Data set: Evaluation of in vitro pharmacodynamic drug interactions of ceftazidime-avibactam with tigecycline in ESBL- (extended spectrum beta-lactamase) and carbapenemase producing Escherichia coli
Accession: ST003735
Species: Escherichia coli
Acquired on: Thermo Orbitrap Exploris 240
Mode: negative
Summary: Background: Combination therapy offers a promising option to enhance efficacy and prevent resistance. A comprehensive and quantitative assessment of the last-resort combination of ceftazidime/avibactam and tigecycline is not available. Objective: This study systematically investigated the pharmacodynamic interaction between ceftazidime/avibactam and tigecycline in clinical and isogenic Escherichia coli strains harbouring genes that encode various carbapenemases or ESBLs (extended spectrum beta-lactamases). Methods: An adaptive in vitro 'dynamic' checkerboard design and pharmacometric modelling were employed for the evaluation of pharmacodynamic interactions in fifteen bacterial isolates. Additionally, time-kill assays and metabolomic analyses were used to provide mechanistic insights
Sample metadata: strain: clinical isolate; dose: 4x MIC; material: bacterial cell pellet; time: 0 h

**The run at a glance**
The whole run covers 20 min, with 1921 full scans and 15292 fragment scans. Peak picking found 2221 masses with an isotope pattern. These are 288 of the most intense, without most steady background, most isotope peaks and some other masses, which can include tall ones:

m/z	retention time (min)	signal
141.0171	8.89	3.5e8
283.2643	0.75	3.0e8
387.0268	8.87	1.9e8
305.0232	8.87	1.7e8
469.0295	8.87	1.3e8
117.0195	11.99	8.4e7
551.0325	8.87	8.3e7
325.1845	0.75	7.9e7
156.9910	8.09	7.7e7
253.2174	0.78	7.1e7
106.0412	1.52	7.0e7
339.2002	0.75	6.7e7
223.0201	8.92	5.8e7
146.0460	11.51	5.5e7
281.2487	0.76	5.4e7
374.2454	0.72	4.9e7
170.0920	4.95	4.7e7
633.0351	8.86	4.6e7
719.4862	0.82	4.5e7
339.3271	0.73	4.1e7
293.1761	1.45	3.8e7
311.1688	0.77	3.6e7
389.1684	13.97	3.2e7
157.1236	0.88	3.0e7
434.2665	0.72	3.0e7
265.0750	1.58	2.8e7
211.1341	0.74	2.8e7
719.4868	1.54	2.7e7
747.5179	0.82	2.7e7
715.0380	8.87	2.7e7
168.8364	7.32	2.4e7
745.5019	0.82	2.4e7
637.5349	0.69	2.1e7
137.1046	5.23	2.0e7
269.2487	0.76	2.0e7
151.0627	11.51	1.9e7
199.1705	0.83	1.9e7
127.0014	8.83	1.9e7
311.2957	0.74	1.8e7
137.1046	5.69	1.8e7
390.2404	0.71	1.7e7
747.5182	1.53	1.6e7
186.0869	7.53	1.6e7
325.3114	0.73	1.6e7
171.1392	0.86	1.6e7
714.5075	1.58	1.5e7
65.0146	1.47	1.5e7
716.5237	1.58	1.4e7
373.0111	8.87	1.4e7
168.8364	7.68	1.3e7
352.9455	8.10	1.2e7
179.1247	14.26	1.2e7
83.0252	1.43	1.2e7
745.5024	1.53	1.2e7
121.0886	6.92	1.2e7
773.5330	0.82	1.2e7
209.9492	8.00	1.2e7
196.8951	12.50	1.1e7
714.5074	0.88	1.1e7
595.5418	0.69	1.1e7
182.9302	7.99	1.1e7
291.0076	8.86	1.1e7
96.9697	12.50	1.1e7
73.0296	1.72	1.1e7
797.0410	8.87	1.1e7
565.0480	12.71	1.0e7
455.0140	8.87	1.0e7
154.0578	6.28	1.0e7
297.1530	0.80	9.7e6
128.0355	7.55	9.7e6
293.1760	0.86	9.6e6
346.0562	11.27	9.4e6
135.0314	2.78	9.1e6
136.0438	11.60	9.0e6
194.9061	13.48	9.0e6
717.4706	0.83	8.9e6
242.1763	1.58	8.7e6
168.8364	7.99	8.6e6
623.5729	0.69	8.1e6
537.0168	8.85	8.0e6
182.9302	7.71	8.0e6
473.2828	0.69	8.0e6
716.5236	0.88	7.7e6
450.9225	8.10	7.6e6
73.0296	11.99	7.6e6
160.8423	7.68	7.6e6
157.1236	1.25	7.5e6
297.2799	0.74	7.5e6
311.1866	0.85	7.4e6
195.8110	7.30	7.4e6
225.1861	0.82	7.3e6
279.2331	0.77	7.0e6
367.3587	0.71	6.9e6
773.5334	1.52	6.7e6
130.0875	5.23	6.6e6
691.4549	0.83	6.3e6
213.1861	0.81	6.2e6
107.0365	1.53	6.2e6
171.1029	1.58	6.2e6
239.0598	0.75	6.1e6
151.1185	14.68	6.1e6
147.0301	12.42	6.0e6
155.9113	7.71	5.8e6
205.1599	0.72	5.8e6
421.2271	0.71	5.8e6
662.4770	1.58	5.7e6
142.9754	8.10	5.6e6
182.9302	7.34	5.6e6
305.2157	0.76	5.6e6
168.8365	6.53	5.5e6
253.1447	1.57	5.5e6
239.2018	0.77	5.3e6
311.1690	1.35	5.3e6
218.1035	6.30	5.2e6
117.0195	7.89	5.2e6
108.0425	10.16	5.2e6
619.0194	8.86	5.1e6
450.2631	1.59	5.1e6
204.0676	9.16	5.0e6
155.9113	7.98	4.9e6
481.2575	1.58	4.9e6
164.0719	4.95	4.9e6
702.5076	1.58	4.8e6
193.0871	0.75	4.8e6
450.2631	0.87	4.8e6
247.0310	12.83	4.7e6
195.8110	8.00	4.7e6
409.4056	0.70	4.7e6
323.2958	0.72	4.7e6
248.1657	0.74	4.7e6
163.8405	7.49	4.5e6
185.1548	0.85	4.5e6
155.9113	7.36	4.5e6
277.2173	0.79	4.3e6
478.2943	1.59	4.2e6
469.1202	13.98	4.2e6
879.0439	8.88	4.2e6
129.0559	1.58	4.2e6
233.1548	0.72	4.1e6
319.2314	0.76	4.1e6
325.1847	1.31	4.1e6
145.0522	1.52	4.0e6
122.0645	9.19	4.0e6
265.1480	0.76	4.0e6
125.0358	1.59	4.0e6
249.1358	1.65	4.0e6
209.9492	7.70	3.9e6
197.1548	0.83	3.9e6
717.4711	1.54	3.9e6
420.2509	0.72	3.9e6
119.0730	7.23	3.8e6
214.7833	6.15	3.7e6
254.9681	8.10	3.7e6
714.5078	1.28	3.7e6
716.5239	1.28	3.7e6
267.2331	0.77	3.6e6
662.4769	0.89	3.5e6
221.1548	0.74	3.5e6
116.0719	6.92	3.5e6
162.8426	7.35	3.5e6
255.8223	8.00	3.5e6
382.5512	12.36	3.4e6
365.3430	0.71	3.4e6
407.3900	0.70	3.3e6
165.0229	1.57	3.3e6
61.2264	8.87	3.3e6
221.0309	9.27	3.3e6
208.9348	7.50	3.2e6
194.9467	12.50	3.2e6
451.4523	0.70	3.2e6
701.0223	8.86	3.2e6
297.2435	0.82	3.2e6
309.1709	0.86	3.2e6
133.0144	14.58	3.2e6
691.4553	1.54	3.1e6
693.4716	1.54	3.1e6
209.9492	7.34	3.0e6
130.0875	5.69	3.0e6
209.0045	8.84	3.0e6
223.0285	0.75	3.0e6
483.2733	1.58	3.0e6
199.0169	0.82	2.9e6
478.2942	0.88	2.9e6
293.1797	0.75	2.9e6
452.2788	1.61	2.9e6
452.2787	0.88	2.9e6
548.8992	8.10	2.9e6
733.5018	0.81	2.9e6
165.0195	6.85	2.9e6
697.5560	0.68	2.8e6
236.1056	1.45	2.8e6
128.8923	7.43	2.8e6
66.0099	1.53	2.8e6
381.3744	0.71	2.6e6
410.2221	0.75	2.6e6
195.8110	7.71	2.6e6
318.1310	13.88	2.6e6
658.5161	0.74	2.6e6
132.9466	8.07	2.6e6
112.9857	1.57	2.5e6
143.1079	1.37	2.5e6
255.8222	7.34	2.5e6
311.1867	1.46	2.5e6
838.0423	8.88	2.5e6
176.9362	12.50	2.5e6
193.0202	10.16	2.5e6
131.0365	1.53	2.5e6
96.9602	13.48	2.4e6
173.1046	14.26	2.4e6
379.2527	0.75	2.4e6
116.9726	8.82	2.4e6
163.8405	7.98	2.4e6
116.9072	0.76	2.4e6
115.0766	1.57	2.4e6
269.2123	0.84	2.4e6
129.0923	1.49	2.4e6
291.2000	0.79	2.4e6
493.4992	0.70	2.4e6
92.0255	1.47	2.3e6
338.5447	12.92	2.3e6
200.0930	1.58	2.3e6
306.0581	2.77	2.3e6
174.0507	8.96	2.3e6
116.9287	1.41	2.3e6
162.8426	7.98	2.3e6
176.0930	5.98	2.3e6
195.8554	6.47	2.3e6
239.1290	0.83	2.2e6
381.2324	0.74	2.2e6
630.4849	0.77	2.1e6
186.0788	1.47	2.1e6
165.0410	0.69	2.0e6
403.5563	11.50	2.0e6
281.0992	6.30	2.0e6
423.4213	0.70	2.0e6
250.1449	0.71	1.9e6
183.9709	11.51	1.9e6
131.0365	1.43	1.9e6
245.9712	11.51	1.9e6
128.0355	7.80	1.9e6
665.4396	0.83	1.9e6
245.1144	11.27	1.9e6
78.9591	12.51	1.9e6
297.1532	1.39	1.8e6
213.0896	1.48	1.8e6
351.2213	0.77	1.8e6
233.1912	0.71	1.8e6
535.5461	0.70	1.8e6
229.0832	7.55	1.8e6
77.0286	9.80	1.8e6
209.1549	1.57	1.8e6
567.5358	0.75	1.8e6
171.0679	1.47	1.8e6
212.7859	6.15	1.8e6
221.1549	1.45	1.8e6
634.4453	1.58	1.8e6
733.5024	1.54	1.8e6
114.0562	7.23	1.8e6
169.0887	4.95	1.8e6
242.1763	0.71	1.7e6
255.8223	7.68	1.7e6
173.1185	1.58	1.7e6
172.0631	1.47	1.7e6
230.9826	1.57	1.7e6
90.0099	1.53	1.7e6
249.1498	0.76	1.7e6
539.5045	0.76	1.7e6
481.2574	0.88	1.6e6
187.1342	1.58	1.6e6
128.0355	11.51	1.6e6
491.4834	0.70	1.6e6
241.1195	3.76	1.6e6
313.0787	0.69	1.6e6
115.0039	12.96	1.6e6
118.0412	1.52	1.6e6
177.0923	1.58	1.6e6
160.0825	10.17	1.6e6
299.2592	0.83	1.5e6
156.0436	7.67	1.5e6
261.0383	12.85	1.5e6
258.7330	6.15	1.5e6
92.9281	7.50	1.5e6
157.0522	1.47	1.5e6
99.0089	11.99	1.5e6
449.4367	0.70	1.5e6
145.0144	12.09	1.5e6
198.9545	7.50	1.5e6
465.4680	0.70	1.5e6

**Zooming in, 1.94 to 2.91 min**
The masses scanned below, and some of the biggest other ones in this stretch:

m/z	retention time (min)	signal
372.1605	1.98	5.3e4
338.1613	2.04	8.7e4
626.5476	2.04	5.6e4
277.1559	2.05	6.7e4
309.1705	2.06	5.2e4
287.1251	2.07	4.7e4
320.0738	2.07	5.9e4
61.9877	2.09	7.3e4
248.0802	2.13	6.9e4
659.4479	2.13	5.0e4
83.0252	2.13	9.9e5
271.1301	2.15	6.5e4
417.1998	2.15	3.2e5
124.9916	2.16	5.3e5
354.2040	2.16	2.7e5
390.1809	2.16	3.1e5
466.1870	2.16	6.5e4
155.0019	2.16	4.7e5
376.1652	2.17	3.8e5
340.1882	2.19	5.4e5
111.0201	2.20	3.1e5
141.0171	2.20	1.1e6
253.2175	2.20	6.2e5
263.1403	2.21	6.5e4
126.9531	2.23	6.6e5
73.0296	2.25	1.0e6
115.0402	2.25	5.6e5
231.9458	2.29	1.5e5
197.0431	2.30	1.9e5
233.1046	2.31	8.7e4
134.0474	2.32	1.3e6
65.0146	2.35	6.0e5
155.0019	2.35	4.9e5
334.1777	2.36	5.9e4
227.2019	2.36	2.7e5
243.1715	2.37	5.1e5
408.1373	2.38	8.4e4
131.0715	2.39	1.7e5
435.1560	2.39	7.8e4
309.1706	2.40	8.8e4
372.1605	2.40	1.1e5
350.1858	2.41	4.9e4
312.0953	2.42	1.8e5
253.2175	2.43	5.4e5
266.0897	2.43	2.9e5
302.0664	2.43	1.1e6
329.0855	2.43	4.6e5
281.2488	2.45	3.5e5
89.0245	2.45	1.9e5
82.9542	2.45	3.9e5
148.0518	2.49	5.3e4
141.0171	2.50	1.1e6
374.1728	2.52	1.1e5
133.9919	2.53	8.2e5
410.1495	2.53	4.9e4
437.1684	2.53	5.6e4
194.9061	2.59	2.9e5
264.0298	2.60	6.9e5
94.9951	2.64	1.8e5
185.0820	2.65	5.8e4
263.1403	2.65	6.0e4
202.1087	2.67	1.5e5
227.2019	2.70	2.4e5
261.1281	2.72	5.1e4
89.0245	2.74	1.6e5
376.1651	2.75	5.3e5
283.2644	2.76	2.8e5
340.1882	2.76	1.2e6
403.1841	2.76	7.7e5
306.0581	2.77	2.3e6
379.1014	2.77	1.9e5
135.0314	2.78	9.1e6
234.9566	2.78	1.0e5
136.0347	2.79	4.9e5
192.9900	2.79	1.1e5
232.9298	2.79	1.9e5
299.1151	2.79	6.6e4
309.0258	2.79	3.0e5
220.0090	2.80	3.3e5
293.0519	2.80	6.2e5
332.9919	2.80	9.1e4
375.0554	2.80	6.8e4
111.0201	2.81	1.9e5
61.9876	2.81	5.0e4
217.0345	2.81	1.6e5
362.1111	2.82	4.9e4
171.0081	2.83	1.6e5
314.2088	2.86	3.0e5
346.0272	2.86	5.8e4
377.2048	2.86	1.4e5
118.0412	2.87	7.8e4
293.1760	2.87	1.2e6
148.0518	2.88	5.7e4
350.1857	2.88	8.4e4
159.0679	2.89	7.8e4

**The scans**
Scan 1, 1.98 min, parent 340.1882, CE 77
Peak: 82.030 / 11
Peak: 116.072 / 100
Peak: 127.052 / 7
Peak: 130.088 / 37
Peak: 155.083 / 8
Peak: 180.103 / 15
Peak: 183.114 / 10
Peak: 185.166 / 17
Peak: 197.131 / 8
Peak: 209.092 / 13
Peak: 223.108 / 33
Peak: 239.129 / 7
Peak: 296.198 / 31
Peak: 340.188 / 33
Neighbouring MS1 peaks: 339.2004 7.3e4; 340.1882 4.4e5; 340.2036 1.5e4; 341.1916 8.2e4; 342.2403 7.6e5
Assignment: The ion is C16H26N3O5-. (p = 0.99).
Peaks: 340.188: precursor | 296.198: C15H26N3O3- | 239.129: C13H19O4- | 223.108: C11H15N2O3- | 185.166: C10H21N2O- | 183.114: C9H15N2O2- | 180.103: C10H14NO2- | 155.083: C7H11N2O2- | 130.088: C6H12NO2- | 127.052: C5H7N2O2- | 116.072: C5H10NO2- | 82.030: C4H4NO-

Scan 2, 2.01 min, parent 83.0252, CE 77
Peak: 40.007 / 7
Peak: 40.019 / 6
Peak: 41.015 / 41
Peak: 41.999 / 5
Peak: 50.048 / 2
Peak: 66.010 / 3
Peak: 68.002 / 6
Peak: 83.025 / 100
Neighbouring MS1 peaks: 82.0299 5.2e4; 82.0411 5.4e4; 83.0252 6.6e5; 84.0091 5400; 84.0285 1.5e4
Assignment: The ion is C3H3N2O-. (p = 1.00).
Peaks: 83.025: precursor | 68.002: C2N2O-• | 41.999: CNO- | 40.019: C2H2N-

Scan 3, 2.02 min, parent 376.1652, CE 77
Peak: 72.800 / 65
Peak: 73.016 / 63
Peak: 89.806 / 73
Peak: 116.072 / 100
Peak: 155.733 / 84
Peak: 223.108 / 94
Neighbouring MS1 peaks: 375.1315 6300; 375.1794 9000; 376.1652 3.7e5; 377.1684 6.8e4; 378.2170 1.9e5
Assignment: The ion is C16H27ClN3O5-. This ion alone may not settle the call.

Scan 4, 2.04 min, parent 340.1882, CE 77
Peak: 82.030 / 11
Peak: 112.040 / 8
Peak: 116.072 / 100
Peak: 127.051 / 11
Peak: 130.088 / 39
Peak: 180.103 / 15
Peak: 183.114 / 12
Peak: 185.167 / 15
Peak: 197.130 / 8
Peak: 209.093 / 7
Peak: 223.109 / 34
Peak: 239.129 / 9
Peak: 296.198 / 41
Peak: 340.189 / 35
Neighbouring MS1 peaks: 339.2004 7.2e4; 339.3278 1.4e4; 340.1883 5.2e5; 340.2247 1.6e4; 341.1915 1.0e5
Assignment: The ion is C16H26N3O5-. (p = 0.99).
Peaks: 340.189: precursor | 296.198: C15H26N3O3- | 239.129: C13H19O4- | 223.109: C11H15N2O3- | 209.093: C10H13N2O3- | 197.130: C10H17N2O2- | 185.167: C10H21N2O- | 183.114: C9H15N2O2- | 180.103: C10H14NO2- | 130.088: C6H12NO2- | 127.051: C5H7N2O2- | 116.072: C5H10NO2- | 112.040: C5H6NO2- | 82.030: C4H4NO-

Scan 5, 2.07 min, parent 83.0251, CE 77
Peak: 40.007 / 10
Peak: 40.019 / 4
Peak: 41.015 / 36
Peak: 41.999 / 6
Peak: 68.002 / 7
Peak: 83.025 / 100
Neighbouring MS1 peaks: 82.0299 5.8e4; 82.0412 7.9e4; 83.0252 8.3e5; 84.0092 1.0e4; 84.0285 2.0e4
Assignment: The ion is C3H3N2O-. (p = 1.00).
Peaks: 83.025: precursor | 68.002: C2N2O-• | 41.999: CNO- | 40.019: C2H2N-

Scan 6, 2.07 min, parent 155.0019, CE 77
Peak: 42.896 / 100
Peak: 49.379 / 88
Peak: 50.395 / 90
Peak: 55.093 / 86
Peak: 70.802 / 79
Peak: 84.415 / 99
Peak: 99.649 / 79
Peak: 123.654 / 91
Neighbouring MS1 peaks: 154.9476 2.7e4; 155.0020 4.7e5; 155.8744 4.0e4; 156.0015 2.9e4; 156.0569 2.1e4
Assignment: Best ion formula, uncertain: C3H7O5S-. This scan alone may not settle the call. Some main peaks are unassigned, so the spectrum may be mixed.

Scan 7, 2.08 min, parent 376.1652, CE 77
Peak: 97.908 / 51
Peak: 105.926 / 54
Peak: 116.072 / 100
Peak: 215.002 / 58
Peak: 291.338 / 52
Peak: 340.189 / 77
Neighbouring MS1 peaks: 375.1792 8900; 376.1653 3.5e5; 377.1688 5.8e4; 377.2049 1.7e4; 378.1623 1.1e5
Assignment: The ion is C16H27ClN3O5-. This ion alone may not settle the call. Some main peaks are unassigned, so the spectrum may be mixed.

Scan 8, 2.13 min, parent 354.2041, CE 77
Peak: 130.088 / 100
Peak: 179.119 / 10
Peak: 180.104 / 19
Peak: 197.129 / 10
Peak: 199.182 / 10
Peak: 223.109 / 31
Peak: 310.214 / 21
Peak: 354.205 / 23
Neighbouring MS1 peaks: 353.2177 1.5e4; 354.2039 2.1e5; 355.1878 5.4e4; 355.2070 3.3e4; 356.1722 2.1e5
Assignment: The ion is C17H28N3O5-. (p = 1.00).
Peaks: 354.205: precursor | 310.214: C16H28N3O3- | 223.109: C11H15N2O3- | 199.182: C11H23N2O- | 197.129: C10H17N2O2- | 180.104: C10H14NO2- | 179.119: C10H15N2O- | 130.088: C6H12NO2-

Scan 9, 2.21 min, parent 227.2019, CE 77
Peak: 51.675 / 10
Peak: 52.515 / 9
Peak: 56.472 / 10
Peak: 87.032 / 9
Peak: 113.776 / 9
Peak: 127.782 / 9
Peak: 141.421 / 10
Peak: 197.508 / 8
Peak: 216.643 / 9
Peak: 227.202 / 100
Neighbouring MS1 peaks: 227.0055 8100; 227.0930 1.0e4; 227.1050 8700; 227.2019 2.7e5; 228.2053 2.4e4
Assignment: Best ion formula, uncertain: C14H27O2-. This scan alone may not settle the call.

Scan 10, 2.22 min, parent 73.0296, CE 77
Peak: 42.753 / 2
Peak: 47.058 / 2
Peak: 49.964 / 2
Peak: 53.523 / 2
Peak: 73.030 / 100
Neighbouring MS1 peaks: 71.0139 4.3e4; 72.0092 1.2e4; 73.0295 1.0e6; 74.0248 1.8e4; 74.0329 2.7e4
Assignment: Best ion formula, uncertain: C3H5O2-. This scan alone may not settle the call.

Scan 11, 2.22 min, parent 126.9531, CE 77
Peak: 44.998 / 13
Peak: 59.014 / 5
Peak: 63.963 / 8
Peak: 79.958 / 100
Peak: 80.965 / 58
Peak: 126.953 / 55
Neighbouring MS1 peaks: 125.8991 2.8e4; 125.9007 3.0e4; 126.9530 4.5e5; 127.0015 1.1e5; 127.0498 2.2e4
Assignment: CH3O3S2-; most likely CH4O3S2 as [M-H]-. No structure assigned. (p = 0.99).
Peaks: 126.953: precursor | 80.965: HO3S- | 44.998: CHO2-
Chance of each structure for CH4O3S2 [M-H]-: sulfanylmethanesulfonic acid, O=S(=O)(O)CS: 0.38 | sulfosulfanylmethane, CSS(=O)(=O)O: 0.37 | not listed: 0.25

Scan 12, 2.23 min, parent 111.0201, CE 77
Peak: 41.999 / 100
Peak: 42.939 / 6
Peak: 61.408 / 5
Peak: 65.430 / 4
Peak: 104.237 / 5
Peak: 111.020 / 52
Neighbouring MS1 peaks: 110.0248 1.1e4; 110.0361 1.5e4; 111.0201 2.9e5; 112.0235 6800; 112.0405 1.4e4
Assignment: Best ion formula, uncertain: C4H3N2O2-. (p = 0.78).
Peaks: 111.020: precursor | 41.999: CNO-

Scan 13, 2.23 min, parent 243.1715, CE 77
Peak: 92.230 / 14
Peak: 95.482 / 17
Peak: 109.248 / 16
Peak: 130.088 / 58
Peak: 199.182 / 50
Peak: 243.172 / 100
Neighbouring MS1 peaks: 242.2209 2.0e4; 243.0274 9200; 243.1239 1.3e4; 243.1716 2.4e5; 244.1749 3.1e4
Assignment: C12H23N2O3-; most likely C12H24N2O3 as [M-H]-. No structure assigned. (p = 1.00). Class: Carboxylic acids and derivatives.
Peaks: 243.172: precursor | 199.182: C11H23N2O- | 130.088: C6H12NO2-

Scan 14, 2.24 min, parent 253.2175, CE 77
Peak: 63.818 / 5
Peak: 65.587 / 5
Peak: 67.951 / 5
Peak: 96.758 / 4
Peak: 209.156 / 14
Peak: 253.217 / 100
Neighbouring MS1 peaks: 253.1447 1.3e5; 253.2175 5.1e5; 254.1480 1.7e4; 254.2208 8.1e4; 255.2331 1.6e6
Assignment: The ion is C16H29O2-. This scan alone may not settle the call.

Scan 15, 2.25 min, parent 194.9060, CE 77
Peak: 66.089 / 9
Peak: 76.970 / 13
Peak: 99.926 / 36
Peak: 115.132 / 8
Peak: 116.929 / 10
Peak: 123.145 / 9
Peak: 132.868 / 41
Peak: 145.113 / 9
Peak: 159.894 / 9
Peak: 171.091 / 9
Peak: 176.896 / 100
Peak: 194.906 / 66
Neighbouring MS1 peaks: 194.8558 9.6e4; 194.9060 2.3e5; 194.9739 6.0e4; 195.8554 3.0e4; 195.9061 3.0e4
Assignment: Likely inorganic or metal-containing ion. (p = 0.80)

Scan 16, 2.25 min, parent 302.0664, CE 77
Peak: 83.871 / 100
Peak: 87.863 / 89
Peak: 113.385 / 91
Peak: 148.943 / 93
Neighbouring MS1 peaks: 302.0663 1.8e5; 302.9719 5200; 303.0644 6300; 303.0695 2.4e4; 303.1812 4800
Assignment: Best ion formula, uncertain: C10H13ClN5O4-. Some main peaks are unassigned, so the spectrum may be mixed.

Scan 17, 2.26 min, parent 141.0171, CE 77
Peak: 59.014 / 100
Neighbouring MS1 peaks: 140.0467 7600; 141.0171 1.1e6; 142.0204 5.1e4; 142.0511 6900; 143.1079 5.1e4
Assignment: Best ion formula, uncertain: C4H6NaO4-. This ion alone may not settle the call. (p = 0.89).
Peaks: 59.014: C2H3O2-

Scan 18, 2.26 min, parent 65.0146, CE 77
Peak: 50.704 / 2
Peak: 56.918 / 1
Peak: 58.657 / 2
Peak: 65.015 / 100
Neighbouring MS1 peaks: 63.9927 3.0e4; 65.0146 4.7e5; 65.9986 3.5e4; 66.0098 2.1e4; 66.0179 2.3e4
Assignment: The ion is C3HN2-. This scan alone may not settle the call.

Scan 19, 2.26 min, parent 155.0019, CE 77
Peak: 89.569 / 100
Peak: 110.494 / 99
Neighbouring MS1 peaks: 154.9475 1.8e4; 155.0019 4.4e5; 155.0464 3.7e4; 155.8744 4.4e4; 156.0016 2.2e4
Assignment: Best ion formula, uncertain: C3H7O5S-. This scan alone may not settle the call.

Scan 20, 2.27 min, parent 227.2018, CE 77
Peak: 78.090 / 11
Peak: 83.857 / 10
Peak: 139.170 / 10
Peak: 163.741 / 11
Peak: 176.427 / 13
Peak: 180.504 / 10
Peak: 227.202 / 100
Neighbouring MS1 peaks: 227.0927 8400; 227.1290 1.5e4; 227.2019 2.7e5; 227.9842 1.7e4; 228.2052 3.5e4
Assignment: The ion is C14H27O2-. This scan alone may not settle the call.

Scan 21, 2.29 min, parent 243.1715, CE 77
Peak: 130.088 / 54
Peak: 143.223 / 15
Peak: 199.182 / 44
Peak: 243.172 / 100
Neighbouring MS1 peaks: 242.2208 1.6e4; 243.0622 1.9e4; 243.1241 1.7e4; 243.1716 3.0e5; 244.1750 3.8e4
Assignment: C12H23N2O3-; most likely C12H24N2O3 as [M-H]-. No structure assigned. (p = 1.00). Class: Carboxylic acids and derivatives.
Peaks: 243.172: precursor | 199.182: C11H23N2O- | 130.088: C6H12NO2-

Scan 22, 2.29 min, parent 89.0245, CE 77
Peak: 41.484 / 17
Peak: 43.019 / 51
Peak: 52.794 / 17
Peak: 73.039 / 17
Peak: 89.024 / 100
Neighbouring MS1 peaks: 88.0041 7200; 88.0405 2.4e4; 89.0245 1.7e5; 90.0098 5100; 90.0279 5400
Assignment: The ion is C3H5O3-. This scan alone may not settle the call.

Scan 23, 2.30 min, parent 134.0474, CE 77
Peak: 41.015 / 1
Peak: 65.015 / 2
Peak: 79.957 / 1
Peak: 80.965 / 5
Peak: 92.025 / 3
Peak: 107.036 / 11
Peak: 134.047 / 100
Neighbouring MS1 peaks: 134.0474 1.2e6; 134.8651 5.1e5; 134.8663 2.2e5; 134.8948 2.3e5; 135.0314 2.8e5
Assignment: C5H5N5, seen as [M-H]-; assigned to Adenine, Nc1nc[nH]c2ncnc1-2. (p = 0.91).
Peaks: 134.047: precursor | 107.036: C4H3N4- | 92.025: C4H2N3- | 65.015: C3HN2-
Chance of each structure for C5H5N5 [M-H]-: Adenine, Nc1nc[nH]c2ncnc1-2: 0.91 | not listed: 0.09

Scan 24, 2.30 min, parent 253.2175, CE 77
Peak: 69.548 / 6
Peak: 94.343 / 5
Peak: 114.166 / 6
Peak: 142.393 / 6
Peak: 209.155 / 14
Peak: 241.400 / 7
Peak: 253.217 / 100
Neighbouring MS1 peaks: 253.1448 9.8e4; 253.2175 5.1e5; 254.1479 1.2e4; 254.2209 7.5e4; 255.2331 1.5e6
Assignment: The ion is C16H29O2-. This scan alone may not settle the call.

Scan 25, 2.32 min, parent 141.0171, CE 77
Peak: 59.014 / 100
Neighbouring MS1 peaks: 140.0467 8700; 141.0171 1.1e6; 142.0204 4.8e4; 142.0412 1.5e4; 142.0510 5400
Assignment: Best ion formula, uncertain: C4H6NaO4-. This ion alone may not settle the call. (p = 0.87).
Peaks: 59.014: C2H3O2-

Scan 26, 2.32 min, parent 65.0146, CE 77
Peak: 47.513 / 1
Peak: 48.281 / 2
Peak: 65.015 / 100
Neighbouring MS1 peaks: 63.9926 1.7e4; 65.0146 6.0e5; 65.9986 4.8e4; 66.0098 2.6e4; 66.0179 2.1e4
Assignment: The ion is C3HN2-. This scan alone may not settle the call.

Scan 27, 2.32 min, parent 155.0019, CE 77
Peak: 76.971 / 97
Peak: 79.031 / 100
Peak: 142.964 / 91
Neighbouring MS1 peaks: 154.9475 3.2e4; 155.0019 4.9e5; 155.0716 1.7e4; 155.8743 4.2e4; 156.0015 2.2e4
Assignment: Best ion formula, uncertain: C3H7O5S-. This scan alone may not settle the call.

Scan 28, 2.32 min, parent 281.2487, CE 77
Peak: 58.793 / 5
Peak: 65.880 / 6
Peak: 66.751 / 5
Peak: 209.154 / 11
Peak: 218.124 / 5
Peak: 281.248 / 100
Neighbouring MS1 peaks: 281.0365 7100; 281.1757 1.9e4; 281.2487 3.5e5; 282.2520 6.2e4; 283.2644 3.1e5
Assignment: The ion is C18H33O2-. This scan alone may not settle the call.

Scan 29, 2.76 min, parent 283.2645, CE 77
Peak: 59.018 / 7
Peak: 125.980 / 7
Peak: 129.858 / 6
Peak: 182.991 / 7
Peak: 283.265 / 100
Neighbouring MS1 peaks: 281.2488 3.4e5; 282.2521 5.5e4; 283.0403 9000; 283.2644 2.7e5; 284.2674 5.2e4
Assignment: C18H35O2-; most likely C18H36O2 as [M-H]-. No structure assigned.

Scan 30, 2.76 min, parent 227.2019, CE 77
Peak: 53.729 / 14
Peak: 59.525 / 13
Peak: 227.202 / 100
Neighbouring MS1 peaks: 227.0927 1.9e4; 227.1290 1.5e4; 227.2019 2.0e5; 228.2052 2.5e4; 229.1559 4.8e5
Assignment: The ion is C14H27O2-. This scan alone may not settle the call.

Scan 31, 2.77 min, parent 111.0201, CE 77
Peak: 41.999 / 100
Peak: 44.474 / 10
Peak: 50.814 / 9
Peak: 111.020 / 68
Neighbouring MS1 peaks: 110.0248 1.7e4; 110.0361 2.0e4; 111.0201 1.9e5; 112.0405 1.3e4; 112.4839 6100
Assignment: The ion is C4H3N2O2-. This scan alone may not settle the call. (p = 0.98).
Peaks: 111.020: precursor | 41.999: CNO-

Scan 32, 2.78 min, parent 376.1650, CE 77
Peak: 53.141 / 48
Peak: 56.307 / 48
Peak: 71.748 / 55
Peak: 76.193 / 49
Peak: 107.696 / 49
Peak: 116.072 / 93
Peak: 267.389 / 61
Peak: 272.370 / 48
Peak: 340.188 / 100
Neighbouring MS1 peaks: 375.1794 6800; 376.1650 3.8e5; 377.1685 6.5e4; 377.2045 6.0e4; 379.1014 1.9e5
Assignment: The ion is C16H27ClN3O5-. This ion alone may not settle the call. Some main peaks are unassigned, so the spectrum may be mixed.

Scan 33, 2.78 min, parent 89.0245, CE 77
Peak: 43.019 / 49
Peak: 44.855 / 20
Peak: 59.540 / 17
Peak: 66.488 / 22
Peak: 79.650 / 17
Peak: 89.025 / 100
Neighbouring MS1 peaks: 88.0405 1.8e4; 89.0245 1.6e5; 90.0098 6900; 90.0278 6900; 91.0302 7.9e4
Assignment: The ion is C3H5O3-. This scan alone may not settle the call.

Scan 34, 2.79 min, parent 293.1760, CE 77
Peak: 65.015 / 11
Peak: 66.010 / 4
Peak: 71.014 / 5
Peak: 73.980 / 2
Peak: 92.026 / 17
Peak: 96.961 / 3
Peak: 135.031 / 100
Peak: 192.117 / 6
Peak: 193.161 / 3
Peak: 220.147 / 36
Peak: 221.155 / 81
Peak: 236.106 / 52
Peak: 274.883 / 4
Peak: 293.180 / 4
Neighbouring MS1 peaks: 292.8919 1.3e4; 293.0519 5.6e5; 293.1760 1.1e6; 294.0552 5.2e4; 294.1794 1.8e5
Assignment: The ion is C17H25O4-. (p = 1.00). Class: Prenol lipids.
Peaks: 236.106: C13H16O4-• | 221.155: C14H21O2- | 220.147: C14H20O2-• | 71.014: C3H3O2-

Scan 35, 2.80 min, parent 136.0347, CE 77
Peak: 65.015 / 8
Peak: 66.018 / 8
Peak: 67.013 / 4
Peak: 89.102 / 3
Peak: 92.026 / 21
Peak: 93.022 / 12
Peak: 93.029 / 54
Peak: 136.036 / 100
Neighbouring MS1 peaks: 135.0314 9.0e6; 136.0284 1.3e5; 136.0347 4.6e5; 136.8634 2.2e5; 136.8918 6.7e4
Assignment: The ion is C5H3N4O-. What was isolated is the M+1 isotope of that ion.

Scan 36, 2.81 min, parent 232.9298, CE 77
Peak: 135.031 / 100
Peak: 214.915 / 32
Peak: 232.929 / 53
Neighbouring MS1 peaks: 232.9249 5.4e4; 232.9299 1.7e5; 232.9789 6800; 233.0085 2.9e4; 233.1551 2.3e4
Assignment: Likely inorganic or metal-containing ion. This scan alone may not settle the call. (p = 0.78)

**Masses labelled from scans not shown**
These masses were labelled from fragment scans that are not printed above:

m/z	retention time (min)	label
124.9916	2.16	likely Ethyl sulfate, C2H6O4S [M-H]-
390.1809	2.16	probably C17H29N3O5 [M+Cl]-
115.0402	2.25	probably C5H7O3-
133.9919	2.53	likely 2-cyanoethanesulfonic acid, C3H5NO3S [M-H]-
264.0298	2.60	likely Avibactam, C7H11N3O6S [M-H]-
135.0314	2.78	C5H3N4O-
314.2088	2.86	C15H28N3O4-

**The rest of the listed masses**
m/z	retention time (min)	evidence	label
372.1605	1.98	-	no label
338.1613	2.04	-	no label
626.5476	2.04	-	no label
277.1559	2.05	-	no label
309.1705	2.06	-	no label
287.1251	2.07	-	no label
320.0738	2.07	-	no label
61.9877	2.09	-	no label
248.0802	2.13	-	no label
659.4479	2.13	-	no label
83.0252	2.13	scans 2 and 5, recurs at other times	C3H3N2O- (perhaps background, or a peak's tail)
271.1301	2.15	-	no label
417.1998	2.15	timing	probably [M+NO3]- of the molecule that gives 390.1809 (C17H29N3O5)
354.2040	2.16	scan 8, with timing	probably [M-H]- of the molecule that gives 390.1809 (C17H29N3O5)
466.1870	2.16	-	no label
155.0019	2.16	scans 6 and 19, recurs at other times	tentatively C3H7O5S- (the spectrum may be mixed) (perhaps background, or a peak's tail)
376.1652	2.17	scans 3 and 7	probably C16H27ClN3O5-
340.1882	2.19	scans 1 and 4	C16H26N3O5-
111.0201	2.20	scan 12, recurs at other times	tentatively C4H3N2O2- (perhaps background, or a peak's tail)
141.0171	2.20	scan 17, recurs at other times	tentatively C4H6NaO4- (perhaps background, or a peak's tail)
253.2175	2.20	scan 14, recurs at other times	probably C16H29O2- (perhaps background, or a peak's tail)
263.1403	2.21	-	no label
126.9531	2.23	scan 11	probably CH4O3S2 [M-H]-
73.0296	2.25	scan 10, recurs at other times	tentatively C3H5O2- (perhaps background, or a peak's tail)
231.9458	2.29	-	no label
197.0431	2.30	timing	probably [M+NO3]- of the molecule that gives 134.0474 (Adenine)
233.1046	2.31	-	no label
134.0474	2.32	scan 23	Adenine, C5H5N5 [M-H]-
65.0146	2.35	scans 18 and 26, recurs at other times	probably C3HN2- (perhaps background, or a peak's tail)
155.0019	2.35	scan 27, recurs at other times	tentatively C3H7O5S- (perhaps background, or a peak's tail)
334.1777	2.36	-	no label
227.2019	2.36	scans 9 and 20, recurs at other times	tentatively C14H27O2- (perhaps background, or a peak's tail)
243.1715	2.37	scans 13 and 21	probably C12H24N2O3 [M-H]-
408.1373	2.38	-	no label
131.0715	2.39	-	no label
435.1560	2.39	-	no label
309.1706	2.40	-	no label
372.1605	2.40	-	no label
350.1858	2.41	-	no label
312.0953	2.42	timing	probably [M+HCOO]- of the molecule that gives 302.0664 (tentatively C10H13N5O4)
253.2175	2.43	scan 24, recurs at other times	probably C16H29O2- (perhaps background, or a peak's tail)
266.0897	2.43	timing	probably [M-H]- of the molecule that gives 302.0664 (tentatively C10H13N5O4)
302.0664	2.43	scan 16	tentatively C10H13ClN5O4- (the spectrum may be mixed), which with 266.0897, 312.0953 and 329.0855 fits [M+Cl]- of C10H13N5O4
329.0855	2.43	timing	probably [M+NO3]- of the molecule that gives 302.0664 (tentatively C10H13N5O4)
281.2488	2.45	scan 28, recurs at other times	probably C18H33O2- (perhaps background, or a peak's tail)
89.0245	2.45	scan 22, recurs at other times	probably C3H5O3- (perhaps background, or a peak's tail)
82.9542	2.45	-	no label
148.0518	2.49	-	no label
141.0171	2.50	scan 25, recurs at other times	tentatively C4H6NaO4- (perhaps background, or a peak's tail)
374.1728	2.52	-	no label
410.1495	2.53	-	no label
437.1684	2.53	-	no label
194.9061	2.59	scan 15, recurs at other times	probably an inorganic or metal-containing ion (perhaps background, or a peak's tail)
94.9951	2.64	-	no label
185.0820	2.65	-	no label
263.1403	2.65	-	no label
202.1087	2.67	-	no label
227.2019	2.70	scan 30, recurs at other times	probably C14H27O2- (perhaps background, or a peak's tail)
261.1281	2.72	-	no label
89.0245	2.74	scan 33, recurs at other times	probably C3H5O3- (perhaps background, or a peak's tail)
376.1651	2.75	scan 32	probably C16H27ClN3O5- (the spectrum may be mixed), which with 340.1882 and 403.1841 fits [M+Cl]- of C16H27N3O5
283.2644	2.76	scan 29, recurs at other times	probably C18H36O2 [M-H]- (perhaps background, or a peak's tail)
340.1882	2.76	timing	probably [M-H]- of the molecule that gives 376.1651 (C16H27N3O5)
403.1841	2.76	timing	probably [M+NO3]- of the molecule that gives 376.1651 (C16H27N3O5)
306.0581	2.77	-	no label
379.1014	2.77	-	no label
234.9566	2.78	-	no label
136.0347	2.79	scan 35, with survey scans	probably an isotope peak of 135.0314
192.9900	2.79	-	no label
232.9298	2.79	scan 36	probably an inorganic or metal-containing ion
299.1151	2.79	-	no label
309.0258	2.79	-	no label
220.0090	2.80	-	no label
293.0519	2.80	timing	probably [2M+Na-2H]- of the molecule that gives 135.0314 (C5H4N4O)
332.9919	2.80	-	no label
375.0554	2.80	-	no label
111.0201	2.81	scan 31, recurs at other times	probably C4H3N2O2- (perhaps background, or a peak's tail)
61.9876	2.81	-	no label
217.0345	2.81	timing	probably [M-H+CH3COONa]- of the molecule that gives 135.0314 (C5H4N4O)
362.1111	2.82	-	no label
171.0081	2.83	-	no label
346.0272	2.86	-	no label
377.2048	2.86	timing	probably [M+NO3]- of the molecule that gives 314.2088 (C15H29N3O4)
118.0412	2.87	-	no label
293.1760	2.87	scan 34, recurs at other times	C17H25O4- (perhaps background, or a peak's tail)
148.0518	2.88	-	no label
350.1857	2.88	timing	probably [M+Cl]- of the molecule that gives 314.2088 (C15H29N3O4)
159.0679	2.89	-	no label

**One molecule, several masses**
- At 2.16 min, 3 masses probably come from one molecule, C17H29N3O5: 390.1809 [M+Cl]-, 354.2040 [M-H]- and 417.1998 [M+NO3]-.
- At 2.32 min, 2 masses probably come from one molecule, Adenine (C5H5N5): 134.0474 [M-H]- and 197.0431 [M+NO3]-.
- At 2.43 min, 4 masses probably come from one molecule, C10H13N5O4: 302.0664 [M+Cl]-, 266.0897 [M-H]-, 312.0953 [M+HCOO]- and 329.0855 [M+NO3]-.
- At 2.75 min, 3 masses probably come from one molecule, C16H27N3O5: 376.1651 [M+Cl]-, 340.1882 [M-H]- and 403.1841 [M+NO3]-.
- At 2.78 min, 3 masses probably come from one molecule, C5H4N4O: 135.0314 [M-H]-, 217.0345 [M-H+CH3COONa]- and 293.0519 [2M+Na-2H]-.
- At 2.86 min, 3 masses probably come from one molecule, C15H29N3O4: 314.2088 [M-H]-, 350.1857 [M+Cl]- and 377.2048 [M+NO3]-.